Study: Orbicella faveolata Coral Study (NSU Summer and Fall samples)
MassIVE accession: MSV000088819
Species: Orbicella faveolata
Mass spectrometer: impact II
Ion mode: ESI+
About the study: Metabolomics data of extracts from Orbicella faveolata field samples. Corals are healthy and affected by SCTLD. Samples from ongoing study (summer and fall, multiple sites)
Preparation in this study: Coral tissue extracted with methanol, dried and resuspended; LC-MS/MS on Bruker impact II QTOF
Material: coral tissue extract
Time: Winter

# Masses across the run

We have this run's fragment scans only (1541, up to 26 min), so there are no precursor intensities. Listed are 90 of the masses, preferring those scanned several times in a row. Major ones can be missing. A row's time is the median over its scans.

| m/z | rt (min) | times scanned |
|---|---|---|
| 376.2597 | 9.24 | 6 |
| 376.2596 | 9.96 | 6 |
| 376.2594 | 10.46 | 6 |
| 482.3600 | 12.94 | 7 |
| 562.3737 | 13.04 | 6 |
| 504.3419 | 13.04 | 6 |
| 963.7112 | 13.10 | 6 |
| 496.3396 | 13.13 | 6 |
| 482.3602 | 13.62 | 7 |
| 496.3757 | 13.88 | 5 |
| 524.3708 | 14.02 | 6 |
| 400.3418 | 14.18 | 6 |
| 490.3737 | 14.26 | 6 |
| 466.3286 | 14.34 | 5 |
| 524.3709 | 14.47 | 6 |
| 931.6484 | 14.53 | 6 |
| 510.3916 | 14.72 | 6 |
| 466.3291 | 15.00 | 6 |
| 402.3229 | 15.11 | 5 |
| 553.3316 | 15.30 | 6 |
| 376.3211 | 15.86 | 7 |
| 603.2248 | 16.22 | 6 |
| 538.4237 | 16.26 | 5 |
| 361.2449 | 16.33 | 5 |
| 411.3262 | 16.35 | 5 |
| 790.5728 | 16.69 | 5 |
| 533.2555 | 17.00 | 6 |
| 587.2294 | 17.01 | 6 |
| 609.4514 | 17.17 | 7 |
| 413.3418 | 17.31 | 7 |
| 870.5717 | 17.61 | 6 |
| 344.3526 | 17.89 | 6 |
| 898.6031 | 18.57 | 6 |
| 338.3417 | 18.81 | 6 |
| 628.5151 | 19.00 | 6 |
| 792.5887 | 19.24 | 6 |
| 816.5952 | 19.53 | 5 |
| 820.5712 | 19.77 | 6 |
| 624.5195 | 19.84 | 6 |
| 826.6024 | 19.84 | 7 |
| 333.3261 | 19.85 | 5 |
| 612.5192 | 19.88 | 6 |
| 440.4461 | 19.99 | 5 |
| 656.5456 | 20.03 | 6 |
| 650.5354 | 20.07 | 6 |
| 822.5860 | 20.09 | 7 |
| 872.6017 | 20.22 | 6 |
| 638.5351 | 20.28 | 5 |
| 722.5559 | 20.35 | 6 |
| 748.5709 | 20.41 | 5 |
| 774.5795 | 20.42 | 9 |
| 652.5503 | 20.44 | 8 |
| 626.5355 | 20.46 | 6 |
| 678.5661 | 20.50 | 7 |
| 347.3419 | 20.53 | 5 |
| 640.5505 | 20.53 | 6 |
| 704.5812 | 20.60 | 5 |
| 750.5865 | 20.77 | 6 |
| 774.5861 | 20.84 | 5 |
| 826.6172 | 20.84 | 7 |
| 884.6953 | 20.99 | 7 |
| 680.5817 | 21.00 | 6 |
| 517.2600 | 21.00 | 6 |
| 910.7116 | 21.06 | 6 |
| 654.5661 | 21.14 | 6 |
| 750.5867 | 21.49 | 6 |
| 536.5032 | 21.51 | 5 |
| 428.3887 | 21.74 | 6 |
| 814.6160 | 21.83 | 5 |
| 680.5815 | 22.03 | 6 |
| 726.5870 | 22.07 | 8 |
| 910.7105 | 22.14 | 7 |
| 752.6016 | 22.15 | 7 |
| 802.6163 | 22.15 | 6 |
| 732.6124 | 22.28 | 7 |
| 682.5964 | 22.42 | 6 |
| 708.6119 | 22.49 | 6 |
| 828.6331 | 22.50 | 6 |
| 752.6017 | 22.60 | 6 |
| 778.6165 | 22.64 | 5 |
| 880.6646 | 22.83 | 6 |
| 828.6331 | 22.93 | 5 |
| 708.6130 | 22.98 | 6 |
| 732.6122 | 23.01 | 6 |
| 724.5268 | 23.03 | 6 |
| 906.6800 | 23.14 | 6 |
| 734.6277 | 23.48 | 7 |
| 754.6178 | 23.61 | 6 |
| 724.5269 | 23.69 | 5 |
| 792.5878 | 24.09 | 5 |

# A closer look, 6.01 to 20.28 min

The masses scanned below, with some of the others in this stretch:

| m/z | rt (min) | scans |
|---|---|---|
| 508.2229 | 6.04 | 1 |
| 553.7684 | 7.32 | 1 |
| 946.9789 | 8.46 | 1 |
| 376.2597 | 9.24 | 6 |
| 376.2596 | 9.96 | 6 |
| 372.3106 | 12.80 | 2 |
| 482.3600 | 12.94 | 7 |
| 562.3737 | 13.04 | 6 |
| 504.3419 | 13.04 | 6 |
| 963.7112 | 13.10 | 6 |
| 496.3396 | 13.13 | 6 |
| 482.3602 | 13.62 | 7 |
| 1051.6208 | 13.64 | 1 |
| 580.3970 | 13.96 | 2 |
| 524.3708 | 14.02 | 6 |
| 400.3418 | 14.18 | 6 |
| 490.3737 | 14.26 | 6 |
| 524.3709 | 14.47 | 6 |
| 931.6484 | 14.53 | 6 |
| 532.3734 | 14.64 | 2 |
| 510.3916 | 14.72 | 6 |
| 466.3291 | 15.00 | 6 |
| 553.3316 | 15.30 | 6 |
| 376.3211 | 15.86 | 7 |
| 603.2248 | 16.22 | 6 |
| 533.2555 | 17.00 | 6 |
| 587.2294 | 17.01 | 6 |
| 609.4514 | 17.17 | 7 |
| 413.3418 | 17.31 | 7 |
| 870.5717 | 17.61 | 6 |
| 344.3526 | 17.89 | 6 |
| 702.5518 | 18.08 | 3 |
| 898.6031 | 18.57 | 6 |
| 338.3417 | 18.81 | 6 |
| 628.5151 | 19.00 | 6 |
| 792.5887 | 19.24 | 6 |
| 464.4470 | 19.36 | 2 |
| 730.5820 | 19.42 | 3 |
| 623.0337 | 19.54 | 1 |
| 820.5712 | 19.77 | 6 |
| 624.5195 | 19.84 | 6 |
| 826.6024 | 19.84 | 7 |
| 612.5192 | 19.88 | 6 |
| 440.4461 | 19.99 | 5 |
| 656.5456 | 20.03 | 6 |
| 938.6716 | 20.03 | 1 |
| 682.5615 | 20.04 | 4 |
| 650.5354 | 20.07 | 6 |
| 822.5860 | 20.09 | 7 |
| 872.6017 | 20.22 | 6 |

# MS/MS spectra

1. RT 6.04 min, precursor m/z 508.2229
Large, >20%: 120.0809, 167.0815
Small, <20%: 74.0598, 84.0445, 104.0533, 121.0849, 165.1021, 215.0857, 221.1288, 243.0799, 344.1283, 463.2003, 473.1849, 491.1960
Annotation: C23H34N5O6S+; most likely C23H33N5O6S as [M+H]+. No structure assigned. Estimated probability 0.96. Class: Polypeptides.
Peaks:
  74.0598 = C3H8NO+
  104.0533 = C4H10NS+
  120.0809 = C8H10N+
  165.1021 = C9H13N2O+
  167.0815 = C8H11N2O2+
  215.0857 = C17H11+
  221.1288 = C12H17N2O2+
  463.2003 = C22H31N4O5S+ (CH3NO lost)
  473.1849 = C23H29N4O5S+ (H2O + NH3 lost)
  491.1960 = C23H31N4O6S+ (NH3 lost)

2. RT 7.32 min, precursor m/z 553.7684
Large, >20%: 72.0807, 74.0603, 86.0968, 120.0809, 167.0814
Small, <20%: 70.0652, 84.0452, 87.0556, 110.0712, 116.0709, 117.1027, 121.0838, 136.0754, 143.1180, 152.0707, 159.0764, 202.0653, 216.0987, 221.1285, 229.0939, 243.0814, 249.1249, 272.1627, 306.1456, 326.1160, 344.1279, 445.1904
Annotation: Fragments with one fitting formula: 167.0814 C8H11N2O2+, 159.0764 C6H11N2O3+, 152.0707 C8H10NO2+, 143.1180 C7H15N2O+, 136.0754 C8H10NO+, 120.0809 C8H10N+, 117.1027 C5H13N2O+, 116.0709 C5H10NO2+, 110.0712 C5H8N3+, 87.0556 C3H7N2O+, 86.0968 C5H12N+, 74.0603 C3H8NO+, 72.0807 C4H10N+, 70.0652 C4H8N+.

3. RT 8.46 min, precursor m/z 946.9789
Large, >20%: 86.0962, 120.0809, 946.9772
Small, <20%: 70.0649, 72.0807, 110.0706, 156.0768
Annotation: Fragments with one fitting formula: 156.0768 C6H10N3O2+, 120.0809 C8H10N+, 110.0706 C5H8N3+, 86.0962 C5H12N+, 72.0807 C4H10N+, 70.0649 C4H8N+.

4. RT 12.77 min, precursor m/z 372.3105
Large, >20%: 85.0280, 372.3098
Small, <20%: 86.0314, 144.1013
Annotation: Ion formula C21H42NO4+; adduct and structure open. Estimated probability 0.99. Class: Fatty Acyls.
Peaks:
  85.0280 = C4H5O2+
  144.1013 = C7H14NO2+
  372.3098 = C21H42NO4+ precursor

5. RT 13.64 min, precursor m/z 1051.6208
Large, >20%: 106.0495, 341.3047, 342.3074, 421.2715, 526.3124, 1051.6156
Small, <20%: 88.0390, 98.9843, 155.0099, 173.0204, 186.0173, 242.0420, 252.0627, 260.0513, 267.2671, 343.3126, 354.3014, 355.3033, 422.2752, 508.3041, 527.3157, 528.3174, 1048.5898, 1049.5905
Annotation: Ion formula C48H97N2O18P2+; adduct and structure open. Estimated probability 0.95.
Peaks:
  88.0390 = C3H6NO2+
  106.0495 = C3H8NO3+
  155.0099 = C3H8O5P+
  173.0204 = C3H10O6P+
  267.2671 = C18H35O+
  341.3047 = C21H41O3+
  421.2715 = C21H42O6P+
  1051.6156 = C48H97N2O18P2+ precursor

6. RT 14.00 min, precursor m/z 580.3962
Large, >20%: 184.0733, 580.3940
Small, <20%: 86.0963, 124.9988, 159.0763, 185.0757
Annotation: Ion formula C29H59NO8P+; adduct and structure open. Estimated probability 1.00. Class: Glycerophospholipids.
Peaks:
  86.0963 = C5H12N+
  124.9988 = C2H6O4P+
  580.3940 = C29H59NO8P+ precursor

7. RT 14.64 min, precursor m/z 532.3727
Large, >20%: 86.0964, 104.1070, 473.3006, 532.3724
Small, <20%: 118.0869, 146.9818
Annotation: Probably LPC O-18:0, C26H56NO6P, as [M+Na]+. Estimated probability 0.84.
Peaks:
  86.0964 = C5H12N+
  104.1070 = C5H14NO+
  118.0869 = C5H12NO2+
  146.9818 = C2H5NaO4P+
  473.3006 = C23H47NaO6P+ (C3H9N lost)
  532.3724 = C26H56NNaO6P+ precursor

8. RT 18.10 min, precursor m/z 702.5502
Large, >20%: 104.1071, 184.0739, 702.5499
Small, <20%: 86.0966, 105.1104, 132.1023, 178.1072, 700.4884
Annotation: Fragments with one fitting formula: 132.1023 C6H14NO2+, 104.1071 C5H14NO+.

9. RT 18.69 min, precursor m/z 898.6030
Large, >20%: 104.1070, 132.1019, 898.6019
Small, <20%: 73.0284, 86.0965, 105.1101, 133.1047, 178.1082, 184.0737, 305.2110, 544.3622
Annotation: Fragments with one fitting formula: 132.1019 C6H14NO2+, 104.1070 C5H14NO+, 86.0965 C5H12N+.

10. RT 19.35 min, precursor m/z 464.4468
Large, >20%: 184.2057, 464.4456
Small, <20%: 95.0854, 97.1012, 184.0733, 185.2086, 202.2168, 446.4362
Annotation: Ion formula probably C30H58NO2+. Estimated probability 0.53.
Peaks:
  95.0854 = C7H11+
  97.1012 = C7H13+
  184.2057 = C12H26N+
  202.2168 = C12H28NO+
  446.4362 = C30H56NO+ (H2O lost)
  464.4456 = C30H58NO2+ precursor

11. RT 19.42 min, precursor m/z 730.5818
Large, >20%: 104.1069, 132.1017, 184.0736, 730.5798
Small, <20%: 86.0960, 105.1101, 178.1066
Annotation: Fragments with one fitting formula: 132.1017 C6H14NO2+, 104.1069 C5H14NO+, 86.0960 C5H12N+.

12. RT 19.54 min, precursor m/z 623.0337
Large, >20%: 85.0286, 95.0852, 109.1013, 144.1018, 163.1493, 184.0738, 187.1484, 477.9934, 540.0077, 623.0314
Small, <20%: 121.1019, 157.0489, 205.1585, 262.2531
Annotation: Fragments with one fitting formula: 144.1018 C7H14NO2+, 109.1013 C8H13+, 95.0852 C7H11+, 85.0286 C4H5O2+.

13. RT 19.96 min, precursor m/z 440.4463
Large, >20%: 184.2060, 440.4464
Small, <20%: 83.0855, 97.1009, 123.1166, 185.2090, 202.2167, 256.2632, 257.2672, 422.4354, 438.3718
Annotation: C28H58NO2+; most likely C28H57NO2 as [M+H]+. No structure assigned. Estimated probability 0.95.
Peaks:
  97.1009 = C7H13+
  184.2060 = C12H26N+
  202.2167 = C12H28NO+
  256.2632 = C16H34NO+
  422.4354 = C28H56NO+ (H2O lost)
  440.4464 = C28H58NO2+ precursor

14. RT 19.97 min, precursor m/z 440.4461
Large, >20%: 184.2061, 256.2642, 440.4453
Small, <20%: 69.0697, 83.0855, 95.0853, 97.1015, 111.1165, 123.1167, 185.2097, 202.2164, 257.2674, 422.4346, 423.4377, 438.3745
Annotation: C28H58NO2+; most likely C28H57NO2 as [M+H]+. No structure assigned. Estimated probability 0.94.
Peaks:
  184.2061 = C12H26N+
  202.2164 = C12H28NO+
  256.2642 = C16H34NO+
  422.4346 = C28H56NO+ (H2O lost)
  440.4453 = C28H58NO2+ precursor

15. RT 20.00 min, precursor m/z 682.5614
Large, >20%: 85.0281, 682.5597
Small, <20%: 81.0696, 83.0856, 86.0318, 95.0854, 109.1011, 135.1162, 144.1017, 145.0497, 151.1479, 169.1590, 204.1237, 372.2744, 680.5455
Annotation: Formula C40H75NO7 ([M+H]+), rings plus double bonds: 4. No structure assigned.
Peaks:
  81.0696 = C6H9+
  83.0856 = C6H11+
  85.0281 = C4H5O2+
  95.0854 = C7H11+
  109.1011 = C8H13+
  135.1162 = C10H15+
  144.1017 = C7H14NO2+
  145.0497 = C6H9O4+
  151.1479 = C11H19+
  169.1590 = C11H21O+
  204.1237 = C9H18NO4+
  372.2744 = C20H38NO5+
  682.5597 = C40H76NO7+ precursor

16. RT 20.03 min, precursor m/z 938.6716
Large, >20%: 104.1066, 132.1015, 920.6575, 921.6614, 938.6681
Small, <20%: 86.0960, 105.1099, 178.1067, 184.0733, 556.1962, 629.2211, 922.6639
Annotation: Fragments with one fitting formula: 132.1015 C6H14NO2+, 104.1066 C5H14NO+.

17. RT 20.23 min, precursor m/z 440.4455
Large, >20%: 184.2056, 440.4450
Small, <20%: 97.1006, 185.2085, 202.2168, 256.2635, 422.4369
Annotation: C28H58NO2+; most likely C28H57NO2 as [M+H]+. No structure assigned. Estimated probability 0.95.
Peaks:
  97.1006 = C7H13+
  184.2056 = C12H26N+
  202.2168 = C12H28NO+
  256.2635 = C16H34NO+
  422.4369 = C28H56NO+ (H2O lost)
  440.4450 = C28H58NO2+ precursor

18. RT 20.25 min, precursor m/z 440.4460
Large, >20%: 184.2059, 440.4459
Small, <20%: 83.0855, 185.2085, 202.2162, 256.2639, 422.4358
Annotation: C28H58NO2+; most likely C28H57NO2 as [M+H]+. No structure assigned. Estimated probability 0.95.
Peaks:
  184.2059 = C12H26N+
  202.2162 = C12H28NO+
  256.2639 = C16H34NO+
  422.4358 = C28H56NO+ (H2O lost)
  440.4459 = C28H58NO2+ precursor

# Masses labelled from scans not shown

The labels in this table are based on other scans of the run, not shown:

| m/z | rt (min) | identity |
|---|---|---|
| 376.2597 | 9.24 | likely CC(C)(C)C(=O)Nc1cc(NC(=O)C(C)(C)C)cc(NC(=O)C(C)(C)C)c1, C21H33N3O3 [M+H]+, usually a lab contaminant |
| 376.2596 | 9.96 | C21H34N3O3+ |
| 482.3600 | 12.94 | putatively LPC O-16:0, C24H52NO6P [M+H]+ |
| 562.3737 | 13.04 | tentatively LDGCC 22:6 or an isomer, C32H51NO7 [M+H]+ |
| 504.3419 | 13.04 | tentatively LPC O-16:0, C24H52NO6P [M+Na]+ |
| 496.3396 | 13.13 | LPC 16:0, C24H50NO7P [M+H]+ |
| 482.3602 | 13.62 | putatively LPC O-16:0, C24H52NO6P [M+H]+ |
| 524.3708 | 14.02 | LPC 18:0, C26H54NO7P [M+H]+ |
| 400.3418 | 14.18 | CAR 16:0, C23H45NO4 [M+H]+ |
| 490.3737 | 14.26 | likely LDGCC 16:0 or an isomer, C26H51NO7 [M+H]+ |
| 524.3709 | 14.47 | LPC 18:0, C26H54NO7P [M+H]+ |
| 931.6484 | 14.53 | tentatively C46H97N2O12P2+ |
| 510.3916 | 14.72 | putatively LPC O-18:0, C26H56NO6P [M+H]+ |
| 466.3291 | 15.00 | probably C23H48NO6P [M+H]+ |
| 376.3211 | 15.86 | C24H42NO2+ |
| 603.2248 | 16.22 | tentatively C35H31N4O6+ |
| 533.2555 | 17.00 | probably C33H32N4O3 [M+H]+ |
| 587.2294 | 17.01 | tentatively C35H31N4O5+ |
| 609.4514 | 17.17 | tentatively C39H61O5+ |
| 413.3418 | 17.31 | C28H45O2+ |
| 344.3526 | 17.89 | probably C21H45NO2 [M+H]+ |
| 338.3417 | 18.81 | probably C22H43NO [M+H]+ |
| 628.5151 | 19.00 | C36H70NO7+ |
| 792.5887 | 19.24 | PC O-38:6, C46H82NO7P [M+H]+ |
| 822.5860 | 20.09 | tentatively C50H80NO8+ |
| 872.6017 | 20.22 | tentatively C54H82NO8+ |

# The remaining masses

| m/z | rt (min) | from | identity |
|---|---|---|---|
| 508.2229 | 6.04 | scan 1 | probably C23H33N5O6S [M+H]+ |
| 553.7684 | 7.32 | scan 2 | no label |
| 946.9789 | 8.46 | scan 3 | no label |
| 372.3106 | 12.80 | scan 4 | C21H42NO4+ |
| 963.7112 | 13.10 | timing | probably [2M+H]+ of the molecule that gives 504.3419 (tentatively LPC O-16:0) |
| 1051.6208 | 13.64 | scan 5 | C48H97N2O18P2+ |
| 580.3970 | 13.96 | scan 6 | C29H59NO8P+ |
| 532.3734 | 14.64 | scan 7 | likely LPC O-18:0, C26H56NO6P [M+Na]+ |
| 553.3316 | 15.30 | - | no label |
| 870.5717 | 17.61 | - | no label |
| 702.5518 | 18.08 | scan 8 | no label |
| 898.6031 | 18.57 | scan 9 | no label |
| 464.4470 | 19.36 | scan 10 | tentatively C30H58NO2+ |
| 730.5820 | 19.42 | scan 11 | no label |
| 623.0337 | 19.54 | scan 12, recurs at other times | no label (perhaps background, or a peak's tail) |
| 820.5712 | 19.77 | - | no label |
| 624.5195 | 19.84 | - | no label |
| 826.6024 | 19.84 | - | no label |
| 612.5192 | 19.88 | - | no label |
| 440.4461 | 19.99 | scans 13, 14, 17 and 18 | probably C28H57NO2 [M+H]+ |
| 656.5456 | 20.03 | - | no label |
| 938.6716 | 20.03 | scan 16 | no label |
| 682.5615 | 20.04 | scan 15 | probably C40H75NO7 [M+H]+ |
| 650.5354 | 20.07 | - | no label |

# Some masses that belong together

- At 13.04 min, 2 masses probably come from one molecule, tentatively LPC O-16:0 (C24H52NO6P): 504.3419 [M+Na]+ and 963.7112 [2M+H]+.